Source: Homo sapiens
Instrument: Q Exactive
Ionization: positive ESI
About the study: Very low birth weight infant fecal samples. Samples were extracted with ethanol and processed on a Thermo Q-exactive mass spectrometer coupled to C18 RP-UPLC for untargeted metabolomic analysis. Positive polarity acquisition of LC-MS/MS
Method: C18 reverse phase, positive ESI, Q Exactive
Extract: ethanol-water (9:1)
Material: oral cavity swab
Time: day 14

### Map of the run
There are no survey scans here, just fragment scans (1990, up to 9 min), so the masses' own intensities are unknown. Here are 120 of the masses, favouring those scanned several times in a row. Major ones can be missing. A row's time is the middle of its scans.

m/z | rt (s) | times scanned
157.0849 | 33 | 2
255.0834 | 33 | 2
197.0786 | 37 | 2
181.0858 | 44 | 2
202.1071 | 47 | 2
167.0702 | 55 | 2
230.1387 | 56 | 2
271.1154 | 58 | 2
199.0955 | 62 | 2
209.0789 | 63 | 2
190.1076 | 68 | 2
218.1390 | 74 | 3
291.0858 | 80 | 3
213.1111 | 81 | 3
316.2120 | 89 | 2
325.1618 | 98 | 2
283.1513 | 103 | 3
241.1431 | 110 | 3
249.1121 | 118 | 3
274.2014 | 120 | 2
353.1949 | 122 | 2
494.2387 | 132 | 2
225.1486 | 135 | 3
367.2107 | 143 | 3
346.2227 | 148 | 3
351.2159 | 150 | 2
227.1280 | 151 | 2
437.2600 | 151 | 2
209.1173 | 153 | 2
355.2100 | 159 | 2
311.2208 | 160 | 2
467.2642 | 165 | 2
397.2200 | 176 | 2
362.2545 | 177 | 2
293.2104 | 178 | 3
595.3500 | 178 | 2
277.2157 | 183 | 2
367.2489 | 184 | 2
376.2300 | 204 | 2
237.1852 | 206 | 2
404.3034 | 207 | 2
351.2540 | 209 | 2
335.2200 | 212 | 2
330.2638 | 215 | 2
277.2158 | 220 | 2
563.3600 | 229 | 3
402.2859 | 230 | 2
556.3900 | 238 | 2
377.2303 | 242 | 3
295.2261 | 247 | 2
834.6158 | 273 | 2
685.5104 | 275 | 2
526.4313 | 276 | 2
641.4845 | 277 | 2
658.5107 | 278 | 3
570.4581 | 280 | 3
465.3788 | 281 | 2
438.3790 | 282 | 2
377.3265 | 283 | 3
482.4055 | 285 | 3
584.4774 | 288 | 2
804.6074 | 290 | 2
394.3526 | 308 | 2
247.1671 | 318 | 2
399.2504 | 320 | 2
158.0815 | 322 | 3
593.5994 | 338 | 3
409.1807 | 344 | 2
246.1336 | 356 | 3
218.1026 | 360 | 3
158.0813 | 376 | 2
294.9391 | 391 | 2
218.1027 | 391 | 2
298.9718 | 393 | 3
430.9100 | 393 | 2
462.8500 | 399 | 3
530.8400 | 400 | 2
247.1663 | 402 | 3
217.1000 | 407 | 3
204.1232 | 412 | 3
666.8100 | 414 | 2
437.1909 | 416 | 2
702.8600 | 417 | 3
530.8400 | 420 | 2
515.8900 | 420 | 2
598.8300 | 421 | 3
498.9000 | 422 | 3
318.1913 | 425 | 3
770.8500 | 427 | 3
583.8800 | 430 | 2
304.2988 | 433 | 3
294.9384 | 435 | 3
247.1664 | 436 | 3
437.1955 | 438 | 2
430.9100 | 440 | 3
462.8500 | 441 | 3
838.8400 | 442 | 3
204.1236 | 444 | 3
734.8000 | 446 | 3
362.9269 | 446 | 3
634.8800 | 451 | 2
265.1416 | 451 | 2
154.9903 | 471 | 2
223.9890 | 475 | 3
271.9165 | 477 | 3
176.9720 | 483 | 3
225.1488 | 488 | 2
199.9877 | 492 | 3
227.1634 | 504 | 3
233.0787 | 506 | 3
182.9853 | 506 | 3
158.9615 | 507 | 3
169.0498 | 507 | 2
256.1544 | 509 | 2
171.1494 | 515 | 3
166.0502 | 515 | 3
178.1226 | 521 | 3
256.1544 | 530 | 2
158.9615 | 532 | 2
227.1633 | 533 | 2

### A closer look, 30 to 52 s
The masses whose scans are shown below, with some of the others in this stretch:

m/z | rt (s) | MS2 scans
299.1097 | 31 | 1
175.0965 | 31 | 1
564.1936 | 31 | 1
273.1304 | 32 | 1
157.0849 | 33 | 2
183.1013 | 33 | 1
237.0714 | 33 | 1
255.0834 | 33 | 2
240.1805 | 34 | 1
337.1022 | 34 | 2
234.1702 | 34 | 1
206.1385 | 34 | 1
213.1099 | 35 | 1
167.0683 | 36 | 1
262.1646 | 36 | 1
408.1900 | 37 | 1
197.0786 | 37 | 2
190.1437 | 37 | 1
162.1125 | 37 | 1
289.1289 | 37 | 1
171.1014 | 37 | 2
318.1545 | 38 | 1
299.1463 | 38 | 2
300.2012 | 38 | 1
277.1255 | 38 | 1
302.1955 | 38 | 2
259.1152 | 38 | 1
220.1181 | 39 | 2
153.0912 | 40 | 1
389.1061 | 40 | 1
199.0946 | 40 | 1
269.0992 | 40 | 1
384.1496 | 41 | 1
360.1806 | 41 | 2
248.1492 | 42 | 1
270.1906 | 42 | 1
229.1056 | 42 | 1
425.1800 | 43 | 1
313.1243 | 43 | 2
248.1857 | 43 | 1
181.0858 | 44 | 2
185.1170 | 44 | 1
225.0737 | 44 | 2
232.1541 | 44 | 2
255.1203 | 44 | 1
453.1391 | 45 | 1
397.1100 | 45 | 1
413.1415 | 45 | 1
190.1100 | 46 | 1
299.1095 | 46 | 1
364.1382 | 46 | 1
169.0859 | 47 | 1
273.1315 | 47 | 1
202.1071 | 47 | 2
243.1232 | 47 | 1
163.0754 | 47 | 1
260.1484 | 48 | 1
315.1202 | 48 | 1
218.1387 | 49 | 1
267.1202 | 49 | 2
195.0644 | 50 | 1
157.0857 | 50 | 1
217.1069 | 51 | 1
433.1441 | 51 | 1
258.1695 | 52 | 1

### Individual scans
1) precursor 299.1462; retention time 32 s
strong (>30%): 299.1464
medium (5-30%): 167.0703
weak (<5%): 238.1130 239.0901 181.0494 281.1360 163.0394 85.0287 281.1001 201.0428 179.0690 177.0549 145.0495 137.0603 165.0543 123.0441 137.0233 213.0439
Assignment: Tentative composition C13H24NaO6+. A better scan would help confirm this.

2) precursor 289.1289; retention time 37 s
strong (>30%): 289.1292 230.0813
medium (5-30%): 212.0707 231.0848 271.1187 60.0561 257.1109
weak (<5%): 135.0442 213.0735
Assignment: Assigned ions: 271.1187 C14H15N4O2+, 230.0813 C13H12NO3+, 212.0707 C13H10NO2+. Tentative composition C14H17N4O3+. (p = 0.63)

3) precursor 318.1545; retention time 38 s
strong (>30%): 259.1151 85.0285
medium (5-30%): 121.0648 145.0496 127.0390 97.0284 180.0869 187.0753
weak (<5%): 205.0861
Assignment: Assigned product ions: 145.0496 C6H9O4+, 127.0390 C6H7O3+, 121.0648 C8H9O+, 85.0285 C4H5O2+. Ion formula C14H24NO7+; adduct and structure open.

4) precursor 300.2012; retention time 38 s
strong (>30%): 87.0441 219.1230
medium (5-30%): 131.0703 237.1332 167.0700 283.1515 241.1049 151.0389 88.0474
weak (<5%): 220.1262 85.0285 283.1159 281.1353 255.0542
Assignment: Fragments: 219.1230 C10H19O5+, 87.0441 C4H7O2+. [M+NH4]+ of C12H26O7; best candidate, uncertain: Hexaethylene glycol, OCCOCCOCCOCCOCCOCCO. (p = 0.58).
Structure candidates for C12H26O7 [M+NH4]+, most likely first: 0.58 Hexaethylene glycol, OCCOCCOCCOCCOCCOCCO; 0.42 other

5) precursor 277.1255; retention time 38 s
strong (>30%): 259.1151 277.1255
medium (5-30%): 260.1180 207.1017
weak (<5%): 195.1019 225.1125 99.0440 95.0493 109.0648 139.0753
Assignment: C10H22NaO7+; most likely C10H22O7 as [M+Na]+. No structure assigned. A better scan would help confirm this. (p = 0.71)

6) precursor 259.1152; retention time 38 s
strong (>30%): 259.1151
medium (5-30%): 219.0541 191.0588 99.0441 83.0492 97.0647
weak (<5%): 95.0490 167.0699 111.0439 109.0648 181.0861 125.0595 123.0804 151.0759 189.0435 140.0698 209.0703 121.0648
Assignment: Tentative composition C10H20NaO6+. Another ion of the same compound would help confirm this. (p = 0.71)

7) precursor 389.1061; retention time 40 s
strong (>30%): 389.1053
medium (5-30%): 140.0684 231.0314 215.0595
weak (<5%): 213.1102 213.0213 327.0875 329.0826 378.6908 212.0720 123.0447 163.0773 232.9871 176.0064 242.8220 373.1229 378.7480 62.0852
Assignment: Ion formula C14H22NaO11+; adduct and structure open. Another ion of the same compound would help confirm this.

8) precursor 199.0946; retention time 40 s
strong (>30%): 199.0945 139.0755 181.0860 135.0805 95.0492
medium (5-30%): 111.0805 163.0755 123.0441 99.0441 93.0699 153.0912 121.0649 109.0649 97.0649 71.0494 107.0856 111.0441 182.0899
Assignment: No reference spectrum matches. No confident formula. By mass alone: 135.0805 C9H11O+, 123.0441 C7H7O2+, 111.0805 C7H11O+, 99.0441 C5H7O2+, 95.0492 C6H7O+.

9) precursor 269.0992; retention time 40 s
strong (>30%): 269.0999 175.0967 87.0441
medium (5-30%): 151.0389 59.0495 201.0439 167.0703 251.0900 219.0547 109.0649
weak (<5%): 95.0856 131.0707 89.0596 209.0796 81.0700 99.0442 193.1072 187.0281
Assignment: C11H18NaO6+; most likely C11H18O6 as [M+Na]+. No structure assigned. A better scan would help confirm this. (p = 0.78)

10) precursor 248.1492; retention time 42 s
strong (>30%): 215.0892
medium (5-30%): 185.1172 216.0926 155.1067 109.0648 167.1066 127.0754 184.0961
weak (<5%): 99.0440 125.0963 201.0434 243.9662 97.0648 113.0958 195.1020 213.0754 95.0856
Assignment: Assigned ions: 185.1172 C10H17O3+, 155.1067 C9H15O2+, 109.0648 C7H9O+. C11H22NO5+; most likely C11H18O5 as [M+NH4]+. No structure assigned. Much of the strong signal is not assigned to this ion.

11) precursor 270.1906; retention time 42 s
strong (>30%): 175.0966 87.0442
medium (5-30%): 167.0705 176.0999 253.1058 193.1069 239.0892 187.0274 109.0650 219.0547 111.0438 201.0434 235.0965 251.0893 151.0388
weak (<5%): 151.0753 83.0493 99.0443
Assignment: Fragments: 193.1069 C8H17O5+, 175.0966 C8H15O4+, 87.0442 C4H7O2+. Tentative composition C11H28NO6+. (p = 0.65)

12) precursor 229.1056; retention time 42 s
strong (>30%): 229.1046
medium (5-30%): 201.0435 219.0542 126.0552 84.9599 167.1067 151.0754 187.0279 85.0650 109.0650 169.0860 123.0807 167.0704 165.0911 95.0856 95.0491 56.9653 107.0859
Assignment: Tentative composition C9H18NaO5+. A better scan would help confirm this.

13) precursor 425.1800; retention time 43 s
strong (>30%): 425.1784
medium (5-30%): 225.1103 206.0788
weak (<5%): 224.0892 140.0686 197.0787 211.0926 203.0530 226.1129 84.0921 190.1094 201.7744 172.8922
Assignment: C19H30NaO9+; most likely C19H30O9 as [M+Na]+. No structure assigned. Another ion of the same compound would help confirm this. (p = 0.78)

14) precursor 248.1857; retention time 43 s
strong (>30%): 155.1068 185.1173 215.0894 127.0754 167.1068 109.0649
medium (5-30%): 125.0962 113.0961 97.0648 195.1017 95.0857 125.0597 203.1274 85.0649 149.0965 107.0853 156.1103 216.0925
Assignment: Fragments: 185.1173 C10H17O3+, 155.1068 C9H15O2+. C12H26NO4+; most likely C12H22O4 as [M+NH4]+. No structure assigned. (p = 0.80)

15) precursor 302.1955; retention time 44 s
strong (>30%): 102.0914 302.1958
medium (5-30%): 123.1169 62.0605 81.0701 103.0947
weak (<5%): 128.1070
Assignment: [M+H]+ of C15H27NO5; best candidate, uncertain: CC1(C)CC(OC(=O)CCC(=O)O)CC(C)(C)N1CCO. (p = 0.66).
Structure candidates for C15H27NO5 [M+H]+, most likely first: 0.66 CC1(C)CC(OC(=O)CCC(=O)O)CC(C)(C)N1CCO; 0.05 CC1(C)CC(O)CC(C)(C)N1CCOC(=O)CCC(=O)O; 0.04 CCON1C(C)(C)CC(OC(=O)CCC(=O)O)CC1(C)C; 0.03 CC(O)N1C(C)(C)CC(OC(=O)CCC(=O)O)CC1(C)C; 0.22 other

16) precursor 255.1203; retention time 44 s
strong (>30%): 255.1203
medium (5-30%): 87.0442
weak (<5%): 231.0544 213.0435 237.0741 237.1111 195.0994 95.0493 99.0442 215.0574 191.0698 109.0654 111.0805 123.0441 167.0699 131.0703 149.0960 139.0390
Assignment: C11H20NaO5+; most likely C11H20O5 as [M+Na]+. No structure assigned. A better scan would help confirm this. (p = 0.77)

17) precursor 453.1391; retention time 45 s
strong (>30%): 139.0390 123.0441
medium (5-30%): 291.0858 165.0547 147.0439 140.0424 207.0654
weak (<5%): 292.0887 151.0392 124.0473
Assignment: Peaks explained: 139.0390 C7H7O3+, 123.0441 C7H7O2+. Tentatively Catechin 7-O-glucopyranoside, OCC1OC(Oc2cc(O)c3c(c2)OC(c2ccc(O)c(O)c2)C(O)C3)C(O)C(O)C1O or a related isomer (C21H24O11, [M+H]+). (p = 0.50) Class: Flavonoids.

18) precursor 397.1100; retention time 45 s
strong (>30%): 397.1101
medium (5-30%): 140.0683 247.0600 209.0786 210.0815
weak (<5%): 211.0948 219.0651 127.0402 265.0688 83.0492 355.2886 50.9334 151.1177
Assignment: Ion formula C16H22NaO10+; adduct and structure open. A better scan would help confirm this. (p = 0.91)

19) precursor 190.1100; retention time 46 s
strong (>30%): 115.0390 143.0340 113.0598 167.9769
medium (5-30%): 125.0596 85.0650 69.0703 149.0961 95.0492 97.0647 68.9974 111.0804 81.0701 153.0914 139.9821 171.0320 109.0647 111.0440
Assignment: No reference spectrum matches. No confident formula. By mass alone: 149.0961 C10H13O+, 81.0701 C6H9+, 69.0703 C5H9+.

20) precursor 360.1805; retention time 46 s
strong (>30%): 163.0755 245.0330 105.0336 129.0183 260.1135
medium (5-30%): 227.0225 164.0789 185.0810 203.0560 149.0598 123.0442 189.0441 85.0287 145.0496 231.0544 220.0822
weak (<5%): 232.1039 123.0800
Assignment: Fragment formulas: 163.0755 C10H11O2+, 105.0336 C7H5O+. C20H26NO5+; most likely C20H22O5 as [M+NH4]+. No structure assigned. (p = 0.87) Class: Benzene and substituted derivatives.

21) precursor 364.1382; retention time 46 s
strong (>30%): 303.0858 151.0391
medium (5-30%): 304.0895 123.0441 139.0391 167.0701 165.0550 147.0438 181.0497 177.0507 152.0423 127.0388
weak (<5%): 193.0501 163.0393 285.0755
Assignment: Peaks explained: 303.0858 C16H15O6+, 151.0391 C8H7O3+. Tentative composition C18H22NO7+. (p = 0.53)

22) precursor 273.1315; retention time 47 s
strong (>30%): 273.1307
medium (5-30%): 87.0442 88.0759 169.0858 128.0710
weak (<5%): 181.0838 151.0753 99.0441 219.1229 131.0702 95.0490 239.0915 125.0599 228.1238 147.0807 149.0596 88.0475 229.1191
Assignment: Tentative composition C11H22NaO6+. Another ion of the same compound would help confirm this. (p = 0.76)

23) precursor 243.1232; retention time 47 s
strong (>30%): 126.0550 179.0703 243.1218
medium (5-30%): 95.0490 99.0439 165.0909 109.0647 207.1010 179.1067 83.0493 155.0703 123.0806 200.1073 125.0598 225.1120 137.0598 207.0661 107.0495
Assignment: Tentative composition C12H19O5+. (p = 0.79)

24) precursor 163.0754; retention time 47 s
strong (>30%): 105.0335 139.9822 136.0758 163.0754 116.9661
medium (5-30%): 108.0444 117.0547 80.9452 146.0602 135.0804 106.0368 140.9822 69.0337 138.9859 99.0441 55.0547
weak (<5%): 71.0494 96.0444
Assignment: Fragment formulas: 135.0804 C9H11O+, 105.0335 C7H5O+, 99.0441 C5H7O2+, 69.0337 C4H5O+. Ion formula C10H11O2+; adduct and structure open. May be an in-source fragment. Much of the strong signal is not assigned to this ion.

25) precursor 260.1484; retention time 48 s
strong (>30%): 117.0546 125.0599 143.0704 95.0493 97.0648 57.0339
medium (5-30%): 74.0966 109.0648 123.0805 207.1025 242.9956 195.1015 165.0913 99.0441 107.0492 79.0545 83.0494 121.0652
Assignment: Fragment formulas: 143.0704 C7H11O3+, 125.0599 C7H9O2+, 117.0546 C5H9O3+. Tentative composition C12H22NO5+. (p = 0.83)

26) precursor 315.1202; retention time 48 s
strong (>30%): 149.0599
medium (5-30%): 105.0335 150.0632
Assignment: Tentative composition C16H20NaO5+. May be an in-source fragment. (p = 0.59)

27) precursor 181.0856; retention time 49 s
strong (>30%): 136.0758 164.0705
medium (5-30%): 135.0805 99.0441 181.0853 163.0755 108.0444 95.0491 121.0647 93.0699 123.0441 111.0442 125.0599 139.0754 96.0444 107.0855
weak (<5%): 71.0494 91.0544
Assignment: Ion formula C10H13O3+; adduct and structure open. A better scan would help confirm this. Much of the strong signal is not assigned to this ion.

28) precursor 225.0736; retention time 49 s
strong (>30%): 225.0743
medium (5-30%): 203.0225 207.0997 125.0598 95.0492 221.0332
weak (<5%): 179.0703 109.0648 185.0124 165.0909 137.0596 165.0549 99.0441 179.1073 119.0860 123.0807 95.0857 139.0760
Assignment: C9H14NaO5+; most likely C9H14O5 as [M+Na]+. No structure assigned. A better scan would help confirm this. (p = 0.73)

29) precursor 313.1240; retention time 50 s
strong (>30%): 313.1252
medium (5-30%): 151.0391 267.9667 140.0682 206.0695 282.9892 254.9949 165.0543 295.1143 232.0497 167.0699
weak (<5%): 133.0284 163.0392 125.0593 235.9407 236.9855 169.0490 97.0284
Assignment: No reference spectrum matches. No confident formula. Losses from the precursor: H2O to 295.1143. By mass alone: 97.0284 C5H5O2+.

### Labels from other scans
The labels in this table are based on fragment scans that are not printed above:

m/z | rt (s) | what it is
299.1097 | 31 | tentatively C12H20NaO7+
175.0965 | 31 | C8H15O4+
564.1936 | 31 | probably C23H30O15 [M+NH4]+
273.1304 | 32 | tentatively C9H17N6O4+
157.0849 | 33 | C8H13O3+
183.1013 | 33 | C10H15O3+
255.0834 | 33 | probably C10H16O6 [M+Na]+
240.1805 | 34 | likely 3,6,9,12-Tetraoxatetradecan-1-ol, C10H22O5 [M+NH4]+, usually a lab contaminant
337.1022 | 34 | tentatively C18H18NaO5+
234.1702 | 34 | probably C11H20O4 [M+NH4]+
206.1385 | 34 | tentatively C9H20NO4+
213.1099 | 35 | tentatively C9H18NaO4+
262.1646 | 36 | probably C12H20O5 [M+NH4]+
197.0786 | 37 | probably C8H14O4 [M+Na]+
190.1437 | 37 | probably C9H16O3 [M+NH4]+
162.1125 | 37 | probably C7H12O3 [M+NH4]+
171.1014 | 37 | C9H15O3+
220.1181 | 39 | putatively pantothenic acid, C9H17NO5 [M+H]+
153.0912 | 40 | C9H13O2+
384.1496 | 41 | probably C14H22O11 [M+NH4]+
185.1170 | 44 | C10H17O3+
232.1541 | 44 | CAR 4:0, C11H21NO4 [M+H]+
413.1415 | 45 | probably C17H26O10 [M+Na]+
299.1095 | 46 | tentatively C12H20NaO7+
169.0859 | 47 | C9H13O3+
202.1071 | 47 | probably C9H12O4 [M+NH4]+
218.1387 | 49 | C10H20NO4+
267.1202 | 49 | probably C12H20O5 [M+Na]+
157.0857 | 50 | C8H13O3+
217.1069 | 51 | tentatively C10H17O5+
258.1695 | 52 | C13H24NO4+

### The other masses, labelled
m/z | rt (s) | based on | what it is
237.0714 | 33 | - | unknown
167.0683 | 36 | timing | probably [M+Na]+ of the molecule that gives 162.1125 (C7H12O3)
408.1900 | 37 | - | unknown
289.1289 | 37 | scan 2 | tentatively C14H17N4O3+
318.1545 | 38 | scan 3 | probably C14H24NO7+
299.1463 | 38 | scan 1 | tentatively C13H24NaO6+
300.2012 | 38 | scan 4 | tentatively Hexaethylene glycol, C12H26O7 [M+NH4]+, usually a lab contaminant
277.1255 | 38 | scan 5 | probably C10H22O7 [M+Na]+
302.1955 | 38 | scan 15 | tentatively CC1(C)CC(OC(=O)CCC(=O)O)CC(C)(C)N1CCO, C15H27NO5 [M+H]+, usually a lab contaminant
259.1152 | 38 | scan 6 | tentatively C10H20NaO6+
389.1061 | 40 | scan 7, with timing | probably [M+Na]+ of the molecule that gives 384.1496 (C14H22O11)
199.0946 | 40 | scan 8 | unknown
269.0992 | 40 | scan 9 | probably C11H18O6 [M+Na]+
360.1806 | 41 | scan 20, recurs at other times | probably C20H22O5 [M+NH4]+ (perhaps background, or a peak's tail)
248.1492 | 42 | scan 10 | probably C11H18O5 [M+NH4]+ (the spectrum may be mixed)
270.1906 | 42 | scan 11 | tentatively C11H28NO6+
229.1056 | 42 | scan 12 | tentatively C9H18NaO5+
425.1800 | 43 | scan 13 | probably C19H30O9 [M+Na]+
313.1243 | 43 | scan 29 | unknown
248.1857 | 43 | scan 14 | probably C12H22O4 [M+NH4]+
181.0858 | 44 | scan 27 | probably C10H13O3+ (the spectrum may be mixed)
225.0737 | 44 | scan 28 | probably C9H14O5 [M+Na]+
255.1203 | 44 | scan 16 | probably C11H20O5 [M+Na]+
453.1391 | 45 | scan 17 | tentatively Catechin 7-O-glucopyranoside or an isomer, C21H24O11 [M+H]+
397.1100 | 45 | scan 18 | probably C16H22NaO10+
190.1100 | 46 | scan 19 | unknown
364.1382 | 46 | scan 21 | tentatively C18H22NO7+
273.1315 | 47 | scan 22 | tentatively C11H22NaO6+
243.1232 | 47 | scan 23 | tentatively C12H19O5+
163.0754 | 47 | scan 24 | probably C10H11O2+ (the spectrum may be mixed)
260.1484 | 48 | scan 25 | tentatively C12H22NO5+
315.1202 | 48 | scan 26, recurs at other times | tentatively C16H20NaO5+ (perhaps background, or a peak's tail)
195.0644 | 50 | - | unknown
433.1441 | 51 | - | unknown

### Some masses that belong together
- At 37 s, 2 masses probably come from one molecule, C7H12O3: 162.1125 [M+NH4]+ and 167.0683 [M+Na]+.
- At 41 s, 2 masses probably come from one molecule, C14H22O11: 384.1496 [M+NH4]+ and 389.1061 [M+Na]+.